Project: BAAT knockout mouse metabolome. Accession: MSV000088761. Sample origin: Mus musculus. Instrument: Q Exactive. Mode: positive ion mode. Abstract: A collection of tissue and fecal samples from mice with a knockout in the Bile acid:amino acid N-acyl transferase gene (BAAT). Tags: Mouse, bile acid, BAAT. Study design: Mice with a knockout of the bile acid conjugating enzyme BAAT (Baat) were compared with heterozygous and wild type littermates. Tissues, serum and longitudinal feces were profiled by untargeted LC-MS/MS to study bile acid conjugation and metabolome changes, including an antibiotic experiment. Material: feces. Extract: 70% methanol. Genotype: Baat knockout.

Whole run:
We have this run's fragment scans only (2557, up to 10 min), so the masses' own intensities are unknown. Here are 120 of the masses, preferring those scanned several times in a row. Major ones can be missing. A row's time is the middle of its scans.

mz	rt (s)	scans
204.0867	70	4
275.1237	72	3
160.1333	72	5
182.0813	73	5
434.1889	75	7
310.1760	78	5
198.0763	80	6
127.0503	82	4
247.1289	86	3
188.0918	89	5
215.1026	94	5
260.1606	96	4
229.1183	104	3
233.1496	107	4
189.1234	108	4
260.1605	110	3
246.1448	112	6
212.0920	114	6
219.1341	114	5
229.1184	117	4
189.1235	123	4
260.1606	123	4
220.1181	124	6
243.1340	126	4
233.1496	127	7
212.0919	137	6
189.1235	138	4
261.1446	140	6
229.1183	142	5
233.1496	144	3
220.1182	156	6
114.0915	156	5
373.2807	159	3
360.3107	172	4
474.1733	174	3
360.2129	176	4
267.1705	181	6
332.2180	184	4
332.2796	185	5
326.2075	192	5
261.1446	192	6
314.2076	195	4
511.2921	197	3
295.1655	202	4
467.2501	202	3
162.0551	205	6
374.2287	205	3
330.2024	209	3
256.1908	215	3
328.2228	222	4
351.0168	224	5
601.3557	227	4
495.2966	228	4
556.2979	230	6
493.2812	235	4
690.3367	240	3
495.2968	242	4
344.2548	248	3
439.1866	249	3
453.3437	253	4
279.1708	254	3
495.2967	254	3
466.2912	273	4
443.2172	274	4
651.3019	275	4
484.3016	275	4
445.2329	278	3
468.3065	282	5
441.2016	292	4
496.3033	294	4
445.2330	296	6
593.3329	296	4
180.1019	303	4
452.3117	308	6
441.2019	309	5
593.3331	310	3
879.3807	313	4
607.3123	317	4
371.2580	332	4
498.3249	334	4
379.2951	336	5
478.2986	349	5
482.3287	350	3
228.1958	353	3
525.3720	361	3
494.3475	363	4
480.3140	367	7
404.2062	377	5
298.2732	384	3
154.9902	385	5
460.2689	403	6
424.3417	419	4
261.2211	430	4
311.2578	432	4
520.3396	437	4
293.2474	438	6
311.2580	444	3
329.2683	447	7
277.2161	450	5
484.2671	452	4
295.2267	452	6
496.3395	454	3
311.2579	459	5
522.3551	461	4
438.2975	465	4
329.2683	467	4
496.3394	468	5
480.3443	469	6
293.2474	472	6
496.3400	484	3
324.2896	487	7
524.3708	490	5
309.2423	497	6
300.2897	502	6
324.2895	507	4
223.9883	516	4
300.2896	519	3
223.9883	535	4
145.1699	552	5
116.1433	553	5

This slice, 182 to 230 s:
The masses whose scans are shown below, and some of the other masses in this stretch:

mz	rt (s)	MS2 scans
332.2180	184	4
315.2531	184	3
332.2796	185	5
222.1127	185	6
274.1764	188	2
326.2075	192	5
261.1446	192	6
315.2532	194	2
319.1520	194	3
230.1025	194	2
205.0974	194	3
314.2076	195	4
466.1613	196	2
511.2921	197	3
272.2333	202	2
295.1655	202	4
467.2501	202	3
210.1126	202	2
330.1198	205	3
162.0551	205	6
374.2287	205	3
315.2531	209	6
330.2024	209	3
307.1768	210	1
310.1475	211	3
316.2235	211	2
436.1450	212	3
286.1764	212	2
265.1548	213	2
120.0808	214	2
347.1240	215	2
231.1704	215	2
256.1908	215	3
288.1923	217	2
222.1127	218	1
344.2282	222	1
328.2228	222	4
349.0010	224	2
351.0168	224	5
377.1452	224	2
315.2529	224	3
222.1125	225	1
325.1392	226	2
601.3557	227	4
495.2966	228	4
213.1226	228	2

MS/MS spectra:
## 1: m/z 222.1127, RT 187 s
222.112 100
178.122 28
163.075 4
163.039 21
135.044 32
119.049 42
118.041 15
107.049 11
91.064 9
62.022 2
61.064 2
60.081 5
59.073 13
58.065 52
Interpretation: Composition C12H16NO3+; not identified further.
Assigned peaks: 58.065: C3H8N+; 60.081: C3H10N+; 107.049: C7H7O+; 118.041: C8H6O+•; 119.049: C8H7O+; 135.044: C8H7O2+ loss of C4H9NO; 163.039: C9H7O3+ loss of C3H9N; 163.075: C10H11O2+ loss of C2H5NO; 178.122: C11H16NO+ loss of CO2; 222.112: C12H16NO3+ (precursor)

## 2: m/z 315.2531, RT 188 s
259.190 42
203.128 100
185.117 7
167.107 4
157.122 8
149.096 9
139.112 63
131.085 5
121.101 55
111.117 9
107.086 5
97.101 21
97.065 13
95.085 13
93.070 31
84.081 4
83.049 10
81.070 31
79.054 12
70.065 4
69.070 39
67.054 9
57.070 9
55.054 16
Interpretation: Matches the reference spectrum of Dibutyl sebacate. Formula C18H34O4, ion [M+H]+, structure CCCCOC(=O)CCCCCCCCC(=O)OCCCC. Isomers are not excluded.
Assigned peaks: 55.054: C4H7+; 57.070: C4H9+ (*CCCC); 67.054: C5H7+; 69.070: C5H9+; 79.054: C6H7+; 81.070: C6H9+; 83.049: C5H7O+; 93.070: C7H9+; 95.085: C7H11+; 97.065: C6H9O+; 97.101: C7H13+; 107.086: C8H11+; 111.117: C8H15+; 121.101: C9H13+; 131.085: C10H11+; 139.112: C9H15O+; 149.096: C10H13O+; 157.122: C9H17O2+ (*CCCCC(=O)OCCCC); 167.107: C10H15O2+; 185.117: C10H17O3+; 203.128: C10H19O4+; 259.190: C14H27O4+ (*OC(=O)CCCCCCCCC(=O)OCCCC)

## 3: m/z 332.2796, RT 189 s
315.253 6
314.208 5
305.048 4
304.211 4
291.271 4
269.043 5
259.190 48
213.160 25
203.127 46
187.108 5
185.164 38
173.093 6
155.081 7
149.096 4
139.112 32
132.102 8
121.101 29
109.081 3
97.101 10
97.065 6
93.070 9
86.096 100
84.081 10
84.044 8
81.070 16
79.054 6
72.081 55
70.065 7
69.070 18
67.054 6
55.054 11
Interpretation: Composition C18H38NO4+; not identified further.
Assigned peaks: 55.054: C4H7+; 67.054: C5H7+; 69.070: C5H9+; 79.054: C6H7+; 81.070: C6H9+; 93.070: C7H9+; 97.065: C6H9O+; 97.101: C7H13+; 121.101: C9H13+; 139.112: C9H15O+; 203.127: C10H19O4+; 259.190: C14H27O4+ loss of C4H11N; 315.253: C18H35O4+ loss of NH3

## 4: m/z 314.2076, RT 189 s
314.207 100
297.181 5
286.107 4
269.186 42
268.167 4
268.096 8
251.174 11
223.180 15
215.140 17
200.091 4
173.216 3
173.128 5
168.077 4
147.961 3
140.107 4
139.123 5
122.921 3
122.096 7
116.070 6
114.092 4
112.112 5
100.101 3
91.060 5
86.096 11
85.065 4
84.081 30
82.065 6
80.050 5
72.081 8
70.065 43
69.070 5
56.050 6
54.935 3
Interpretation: Tentative composition C15H28N3O4+.
Assigned peaks: 56.050: C3H6N+; 69.070: C5H9+; 70.065: C4H8N+; 72.081: C4H10N+; 80.050: C5H6N+; 82.065: C5H8N+; 84.081: C5H10N+; 85.065: C5H9O+; 86.096: C5H12N+; 112.112: C7H14N+; 114.092: C6H12NO+; 116.070: C5H10NO2+; 122.096: C8H12N+; 139.123: C8H15N2+; 140.107: C8H14NO+; 168.077: C7H10N3O2+; 173.128: C8H17N2O2+; 200.091: C9H14NO4+; 215.140: C10H19N2O3+ loss of C5H9NO; 223.180: C13H23N2O+ loss of C2H5NO3; 269.186: C14H25N2O3+ loss of CH3NO; 297.181: C15H25N2O4+ loss of NH3; 314.207: C15H28N3O4+ (precursor)

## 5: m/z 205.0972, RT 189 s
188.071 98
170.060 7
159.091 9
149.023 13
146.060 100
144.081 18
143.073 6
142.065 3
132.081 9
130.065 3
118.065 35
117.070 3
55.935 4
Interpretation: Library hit: Tryptophan; C11H12N2O2; [M+H]+; NC(Cc1c[nH]c2ccccc12)C(=O)O.
Assigned peaks: 117.070: C9H9+ loss of C2H4N2O2; 118.065: C8H8N+ (*c1c[nH]c2ccccc12); 130.065: C9H8N+ indolylmethyl (quinolinium); 132.081: C9H10N+ (*Cc1c[nH]c2ccccc12); 142.065: C10H8N+ loss of CH5NO2; 144.081: C10H10N+ loss of CH3NO2; 146.060: C9H8NO+ loss of C2H5NO; 159.091: C10H11N2+ tryptophan immonium; 170.060: C11H8NO+ loss of H2O + NH3; 188.071: C11H10NO2+ loss of NH3

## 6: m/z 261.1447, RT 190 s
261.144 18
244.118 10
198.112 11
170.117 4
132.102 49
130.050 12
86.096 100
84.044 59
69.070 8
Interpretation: C11H20N2O5, seen as [M+H]+. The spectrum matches gamma-Glutamylleucine, CC(C)CC(NC(=O)CCC(N)C(=O)O)C(=O)O (MSI level 2). Regioisomers cannot be ruled out by MS2.
Assigned peaks: 84.044: C4H6NO+; 86.096: C5H12N+; 130.050: C5H8NO3+; 132.102: C6H14NO2+; 170.117: C9H16NO2+ loss of C2H5NO3; 198.112: C10H16NO3+ loss of CH5NO2; 244.118: C11H18NO5+ loss of NH3; 261.144: C11H21N2O5+ (precursor)

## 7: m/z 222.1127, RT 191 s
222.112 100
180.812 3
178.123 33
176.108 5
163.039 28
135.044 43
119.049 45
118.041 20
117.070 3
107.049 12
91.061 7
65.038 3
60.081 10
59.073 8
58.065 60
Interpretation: Composition C12H16NO3+; not identified further.
Assigned peaks: 58.065: C3H8N+; 60.081: C3H10N+; 65.038: C5H5+; 107.049: C7H7O+; 117.070: C9H9+; 118.041: C8H6O+•; 119.049: C8H7O+; 135.044: C8H7O2+ loss of C4H9NO; 163.039: C9H7O3+ loss of C3H9N; 176.108: C11H14NO+ loss of CH2O2; 178.123: C11H16NO+ loss of CO2; 222.112: C12H16NO3+ (precursor)

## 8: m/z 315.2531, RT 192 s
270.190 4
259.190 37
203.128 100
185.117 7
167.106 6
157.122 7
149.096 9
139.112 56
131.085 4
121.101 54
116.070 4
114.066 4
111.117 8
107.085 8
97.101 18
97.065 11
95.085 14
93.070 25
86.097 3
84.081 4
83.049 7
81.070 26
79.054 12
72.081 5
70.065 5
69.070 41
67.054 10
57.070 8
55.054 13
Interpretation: Level 2: Dibutyl sebacate | C18H34O4 | [M+H]+ | CCCCOC(=O)CCCCCCCCC(=O)OCCCC Regioisomers cannot be ruled out by MS2.
Assigned peaks: 55.054: C4H7+; 57.070: C4H9+ (*CCCC); 67.054: C5H7+; 69.070: C5H9+; 79.054: C6H7+; 81.070: C6H9+; 83.049: C5H7O+; 93.070: C7H9+; 95.085: C7H11+; 97.065: C6H9O+; 97.101: C7H13+; 107.085: C8H11+; 111.117: C8H15+; 121.101: C9H13+; 131.085: C10H11+; 139.112: C9H15O+; 149.096: C10H13O+; 157.122: C9H17O2+ (*CCCCC(=O)OCCCC); 167.106: C10H15O2+; 185.117: C10H17O3+; 203.128: C10H19O4+; 259.190: C14H27O4+ (*OC(=O)CCCCCCCCC(=O)OCCCC)

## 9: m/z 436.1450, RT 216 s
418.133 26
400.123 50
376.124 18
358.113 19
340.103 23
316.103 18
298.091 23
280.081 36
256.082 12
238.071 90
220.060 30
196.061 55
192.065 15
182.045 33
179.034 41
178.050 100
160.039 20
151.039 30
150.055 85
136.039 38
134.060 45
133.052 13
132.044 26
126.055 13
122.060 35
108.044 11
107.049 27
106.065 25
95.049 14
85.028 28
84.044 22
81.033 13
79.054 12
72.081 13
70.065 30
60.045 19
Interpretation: Composition C17H26NO12+; not identified further.
Assigned peaks: 60.045: C2H6NO+; 70.065: C4H8N+; 72.081: C4H10N+; 79.054: C6H7+; 81.033: C5H5O+; 84.044: C4H6NO+; 85.028: C4H5O2+; 95.049: C6H7O+; 106.065: C7H8N+; 107.049: C7H7O+; 108.044: C6H6NO+; 122.060: C7H8NO+; 126.055: C6H8NO2+; 132.044: C8H6NO+; 133.052: C8H7NO+•; 134.060: C8H8NO+; 136.039: C7H6NO2+; 150.055: C8H8NO2+; 151.039: C8H7O3+; 160.039: C9H6NO2+; 178.050: C9H8NO3+; 179.034: C9H7O4+; 182.045: C8H8NO4+; 192.065: C10H10NO3+; 196.061: C9H10NO4+; 220.060: C11H10NO4+; 238.071: C11H12NO5+; 256.082: C11H14NO6+; 298.091: C13H16NO7+; 316.103: C13H18NO8+; 340.103: C15H18NO8+; 358.113: C15H20NO9+ loss of C2H6O3; 376.124: C15H22NO10+ loss of C2H4O2; 400.123: C17H22NO10+ loss of 2 H2O; 418.133: C17H24NO11+ loss of H2O

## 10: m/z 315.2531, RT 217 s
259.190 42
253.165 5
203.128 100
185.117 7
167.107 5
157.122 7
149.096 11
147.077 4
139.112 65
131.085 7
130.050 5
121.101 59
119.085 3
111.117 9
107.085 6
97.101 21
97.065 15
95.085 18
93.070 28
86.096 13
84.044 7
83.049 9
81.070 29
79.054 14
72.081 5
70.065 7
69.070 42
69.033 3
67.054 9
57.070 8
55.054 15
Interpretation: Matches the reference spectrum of Dibutyl sebacate. Formula C18H34O4, ion [M+H]+, structure CCCCOC(=O)CCCCCCCCC(=O)OCCCC.
Assigned peaks: 55.054: C4H7+; 57.070: C4H9+ (*CCCC); 67.054: C5H7+; 69.033: C4H5O+; 69.070: C5H9+; 79.054: C6H7+; 81.070: C6H9+; 83.049: C5H7O+; 93.070: C7H9+; 95.085: C7H11+; 97.065: C6H9O+; 97.101: C7H13+; 107.085: C8H11+; 111.117: C8H15+; 119.085: C9H11+; 121.101: C9H13+; 131.085: C10H11+; 139.112: C9H15O+; 149.096: C10H13O+; 157.122: C9H17O2+ (*CCCCC(=O)OCCCC); 167.107: C10H15O2+; 185.117: C10H17O3+; 203.128: C10H19O4+; 259.190: C14H27O4+ (*OC(=O)CCCCCCCCC(=O)OCCCC)

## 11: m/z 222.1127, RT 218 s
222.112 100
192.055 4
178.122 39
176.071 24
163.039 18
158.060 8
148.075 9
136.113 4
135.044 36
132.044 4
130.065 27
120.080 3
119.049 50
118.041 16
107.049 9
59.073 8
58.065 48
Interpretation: Composition C12H16NO3+; not identified further.
Assigned peaks: 58.065: C3H8N+; 107.049: C7H7O+; 118.041: C8H6O+•; 119.049: C8H7O+; 120.080: C8H10N+; 130.065: C9H8N+ loss of C3H8O3; 132.044: C8H6NO+ loss of C4H10O2; 135.044: C8H7O2+ loss of C4H9NO; 148.075: C9H10NO+ loss of C3H6O2; 158.060: C10H8NO+; 163.039: C9H7O3+ loss of C3H9N; 176.071: C10H10NO2+ loss of C2H6O; 178.122: C11H16NO+ loss of CO2; 222.112: C12H16NO3+ (precursor)

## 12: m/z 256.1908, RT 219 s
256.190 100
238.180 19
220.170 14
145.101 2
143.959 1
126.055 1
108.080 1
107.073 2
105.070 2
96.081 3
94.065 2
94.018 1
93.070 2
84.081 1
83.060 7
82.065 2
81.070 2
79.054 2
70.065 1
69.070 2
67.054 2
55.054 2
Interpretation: Composition C14H26NO3+; not identified further.
Assigned peaks: 55.054: C4H7+; 67.054: C5H7+; 69.070: C5H9+; 70.065: C4H8N+; 79.054: C6H7+; 81.070: C6H9+; 82.065: C5H8N+; 84.081: C5H10N+; 93.070: C7H9+; 94.065: C6H8N+; 96.081: C6H10N+; 105.070: C8H9+; 107.073: C7H9N+•; 108.080: C7H10N+; 126.055: C6H8NO2+; 145.101: C11H13+; 220.170: C14H22NO+ loss of 2 H2O; 238.180: C14H24NO2+ loss of H2O; 256.190: C14H26NO3+ (precursor)

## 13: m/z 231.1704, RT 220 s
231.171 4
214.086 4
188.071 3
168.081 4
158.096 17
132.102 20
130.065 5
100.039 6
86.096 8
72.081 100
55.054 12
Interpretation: Ion C11H23N2O3+, likely [M+H]+ of C11H22N2O3; structure open.
Chance of each structure for C11H22N2O3 [M+H]+: Valylleucine, CC(C)CC(NC(=O)C(N)C(C)C)C(=O)O 0.18; ValylIsoleucine, CCC(C)C(NC(=O)C(N)C(C)C)C(=O)O 0.06; other 0.76
Assigned peaks: 55.054: C4H7+; 72.081: C4H10N+; 86.096: C5H12N+; 100.039: C4H6NO2+; 132.102: C6H14NO2+ loss of C5H9NO; 231.171: C11H23N2O3+ (precursor)

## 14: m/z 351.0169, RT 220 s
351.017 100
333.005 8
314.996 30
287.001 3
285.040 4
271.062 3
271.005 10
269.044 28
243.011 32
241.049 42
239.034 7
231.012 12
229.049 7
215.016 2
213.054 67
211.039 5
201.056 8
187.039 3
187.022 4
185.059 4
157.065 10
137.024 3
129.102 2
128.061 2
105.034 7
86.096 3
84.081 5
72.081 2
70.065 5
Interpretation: Ion C15H11O8S+, likely [M+H]+ of C15H10O8S; structure open.
Chance of each structure for C15H10O8S [M+H]+: O=c1c(O)c(-c2ccccc2)oc2cc(O)c(S(=O)(=O)O)c(O)c12 (in silico) 0.11; 3,5,7-trihydroxy-4-oxo-2-phenylchromene-8-sulfonic acid, O=c1c(O)c(-c2ccccc2)oc2c(S(=O)(=O)O)c(O)cc(O)c12 0.04; 5,6,7-trihydroxy-4-oxo-2-phenylchromene-8-sulfonic acid, O=c1cc(-c2ccccc2)oc2c(S(=O)(=O)O)c(O)c(O)c(O)c12 0.04; O=c1c(-c2ccc(O)c(S(=O)(=O)O)c2)coc2cc(O)cc(O)c12 0.03; other 0.78
Assigned peaks: 105.034: C7H5O+; 137.024: C7H5O3+; 157.065: C11H9O+; 185.059: C12H9O2+; 187.039: C11H7O3+; 211.039: C13H7O3+; 213.054: C13H9O3+; 229.049: C13H9O4+; 231.012: C12H7O3S+; 241.049: C14H9O4+; 243.011: C13H7O3S+; 269.044: C15H9O5+ loss of H2O3S; 285.040: C15H9O6+ loss of H2O2S; 333.005: C15H9O7S+ loss of H2O; 351.017: C15H11O8S+ (precursor)

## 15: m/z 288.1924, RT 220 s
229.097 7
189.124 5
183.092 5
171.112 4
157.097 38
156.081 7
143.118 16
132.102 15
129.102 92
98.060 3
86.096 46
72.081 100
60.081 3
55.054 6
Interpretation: Ion C13H26N3O4+, likely [M+H]+ of C13H25N3O4; structure open.
Chance of each structure for C13H25N3O4 [M+H]+: Val-Gly-Ile, CCC(C)C(NC(=O)CNC(=O)C(N)C(C)C)C(=O)O 0.14; Val-Gly-Leu, CC(C)CC(NC(=O)CNC(=O)C(N)C(C)C)C(=O)O 0.11; Gly-Val-Leu, CC(C)CC(NC(=O)C(NC(=O)CN)C(C)C)C(=O)O 0.03; other 0.72
Assigned peaks: 55.054: C4H7+; 72.081: C4H10N+; 86.096: C5H12N+; 129.102: C6H13N2O+; 132.102: C6H14NO2+; 143.118: C7H15N2O+; 156.081: C11H10N+; 157.097: C7H13N2O2+; 171.112: C8H15N2O2+; 189.124: C8H17N2O3+ loss of C5H9NO

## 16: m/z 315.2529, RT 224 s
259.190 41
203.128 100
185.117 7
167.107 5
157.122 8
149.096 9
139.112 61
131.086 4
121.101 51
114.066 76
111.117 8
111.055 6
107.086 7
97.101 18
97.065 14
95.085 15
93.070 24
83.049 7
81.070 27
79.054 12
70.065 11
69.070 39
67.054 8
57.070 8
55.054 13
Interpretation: [M+H]+ of Dibutyl sebacate (C18H34O4); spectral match. CCCCOC(=O)CCCCCCCCC(=O)OCCCC Isomers are not excluded.
Assigned peaks: 55.054: C4H7+; 57.070: C4H9+ (*CCCC); 67.054: C5H7+; 69.070: C5H9+; 79.054: C6H7+; 81.070: C6H9+; 83.049: C5H7O+; 93.070: C7H9+; 95.085: C7H11+; 97.065: C6H9O+; 97.101: C7H13+; 107.086: C8H11+; 111.117: C8H15+; 121.101: C9H13+; 131.086: C10H11+; 139.112: C9H15O+; 149.096: C10H13O+; 157.122: C9H17O2+ (*CCCCC(=O)OCCCC); 167.107: C10H15O2+; 185.117: C10H17O3+; 203.128: C10H19O4+; 259.190: C14H27O4+ (*OC(=O)CCCCCCCCC(=O)OCCCC)

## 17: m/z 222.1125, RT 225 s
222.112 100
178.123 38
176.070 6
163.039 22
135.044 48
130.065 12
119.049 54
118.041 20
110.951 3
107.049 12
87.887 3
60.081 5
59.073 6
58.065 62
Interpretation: Composition C12H16NO3+; not identified further.
Assigned peaks: 58.065: C3H8N+; 60.081: C3H10N+; 107.049: C7H7O+; 118.041: C8H6O+•; 119.049: C8H7O+; 130.065: C9H8N+ loss of C3H8O3; 135.044: C8H7O2+ loss of C4H9NO; 163.039: C9H7O3+ loss of C3H9N; 176.070: C10H10NO2+ loss of C2H6O; 178.123: C11H16NO+ loss of CO2; 222.112: C12H16NO3+ (precursor)

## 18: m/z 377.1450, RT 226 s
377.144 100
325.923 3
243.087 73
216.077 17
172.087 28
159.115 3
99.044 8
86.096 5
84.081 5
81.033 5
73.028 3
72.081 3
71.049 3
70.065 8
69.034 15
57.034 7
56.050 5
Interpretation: Riboflavin, C17H20N4O6, [M+H]+, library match (level 2). SMILES Cc1cc2nc3c(=O)[nH]c(=O)nc-3n(CC(O)C(O)C(O)CO)c2cc1C.
Assigned peaks: 57.034: C3H5O+; 69.034: C4H5O+; 71.049: C4H7O+; 81.033: C5H5O+; 99.044: C5H7O2+; 172.087: C10H10N3+; 216.077: C11H10N3O2+; 243.087: C12H11N4O2+ (*n1c2nc(=O)[nH]c(=O)c-2nc2cc(C)c(C)cc21); 377.144: C17H21N4O6+ (precursor)

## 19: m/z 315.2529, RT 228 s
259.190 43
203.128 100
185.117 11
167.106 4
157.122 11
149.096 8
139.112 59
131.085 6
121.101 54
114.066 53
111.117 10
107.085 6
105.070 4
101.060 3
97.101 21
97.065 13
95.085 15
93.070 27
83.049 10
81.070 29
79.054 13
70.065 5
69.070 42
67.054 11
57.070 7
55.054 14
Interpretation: [M+H]+ of Dibutyl sebacate (C18H34O4); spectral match. CCCCOC(=O)CCCCCCCCC(=O)OCCCC.
Assigned peaks: 55.054: C4H7+; 57.070: C4H9+ (*CCCC); 67.054: C5H7+; 69.070: C5H9+; 79.054: C6H7+; 81.070: C6H9+; 83.049: C5H7O+; 93.070: C7H9+; 95.085: C7H11+; 97.065: C6H9O+; 97.101: C7H13+; 101.060: C5H9O2+ (*C(=O)OCCCC); 105.070: C8H9+; 107.085: C8H11+; 111.117: C8H15+; 121.101: C9H13+; 131.085: C10H11+; 139.112: C9H15O+; 149.096: C10H13O+; 157.122: C9H17O2+ (*CCCCC(=O)OCCCC); 167.106: C10H15O2+; 185.117: C10H17O3+; 203.128: C10H19O4+; 259.190: C14H27O4+ (*OC(=O)CCCCCCCCC(=O)OCCCC)

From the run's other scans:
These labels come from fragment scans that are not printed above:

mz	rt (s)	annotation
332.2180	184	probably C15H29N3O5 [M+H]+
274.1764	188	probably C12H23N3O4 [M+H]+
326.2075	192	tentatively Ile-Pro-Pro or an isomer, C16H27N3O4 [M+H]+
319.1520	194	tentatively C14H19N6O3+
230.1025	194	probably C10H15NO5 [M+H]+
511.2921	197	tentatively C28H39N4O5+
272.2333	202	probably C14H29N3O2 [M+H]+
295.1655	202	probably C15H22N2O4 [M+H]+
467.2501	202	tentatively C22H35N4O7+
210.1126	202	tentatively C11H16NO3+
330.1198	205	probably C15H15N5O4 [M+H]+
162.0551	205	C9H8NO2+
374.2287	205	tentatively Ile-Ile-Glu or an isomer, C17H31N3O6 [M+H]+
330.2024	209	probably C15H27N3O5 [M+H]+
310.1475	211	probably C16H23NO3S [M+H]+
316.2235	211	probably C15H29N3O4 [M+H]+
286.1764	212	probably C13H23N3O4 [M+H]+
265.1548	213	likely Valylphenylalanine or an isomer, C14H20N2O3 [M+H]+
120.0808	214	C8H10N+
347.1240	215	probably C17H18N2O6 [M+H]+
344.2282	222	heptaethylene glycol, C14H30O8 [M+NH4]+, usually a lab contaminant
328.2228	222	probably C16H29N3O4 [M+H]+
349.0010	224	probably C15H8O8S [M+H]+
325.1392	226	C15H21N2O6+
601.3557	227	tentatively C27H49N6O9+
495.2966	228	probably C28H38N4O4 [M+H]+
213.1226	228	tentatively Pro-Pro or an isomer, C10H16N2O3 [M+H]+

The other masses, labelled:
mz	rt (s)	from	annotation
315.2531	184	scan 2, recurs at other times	putatively Dibutyl sebacate, C18H34O4 [M+H]+, usually a lab contaminant (perhaps background, or a peak's tail)
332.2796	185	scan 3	C18H38NO4+
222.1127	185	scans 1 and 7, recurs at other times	C12H16NO3+ (perhaps background, or a peak's tail)
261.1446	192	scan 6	putatively gamma-Glutamylleucine or an isomer, C11H20N2O5 [M+H]+
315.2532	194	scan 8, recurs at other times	putatively Dibutyl sebacate, C18H34O4 [M+H]+, usually a lab contaminant (perhaps background, or a peak's tail)
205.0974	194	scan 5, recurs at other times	putatively Tryptophan, C11H12N2O2 [M+H]+ (perhaps background, or a peak's tail)
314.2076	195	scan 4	tentatively C15H28N3O4+
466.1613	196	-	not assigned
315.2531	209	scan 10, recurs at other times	putatively Dibutyl sebacate, C18H34O4 [M+H]+, usually a lab contaminant (perhaps background, or a peak's tail)
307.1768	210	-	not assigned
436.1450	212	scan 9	C17H26NO12+
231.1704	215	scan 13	probably C11H22N2O3 [M+H]+
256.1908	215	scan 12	C14H26NO3+
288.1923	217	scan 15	probably C13H25N3O4 [M+H]+
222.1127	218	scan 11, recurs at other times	C12H16NO3+ (perhaps background, or a peak's tail)
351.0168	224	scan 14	probably C15H10O8S [M+H]+
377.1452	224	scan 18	putatively Riboflavin, C17H20N4O6 [M+H]+
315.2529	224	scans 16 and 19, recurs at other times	putatively Dibutyl sebacate, C18H34O4 [M+H]+, usually a lab contaminant (perhaps background, or a peak's tail)
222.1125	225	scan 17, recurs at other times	C12H16NO3+ (perhaps background, or a peak's tail)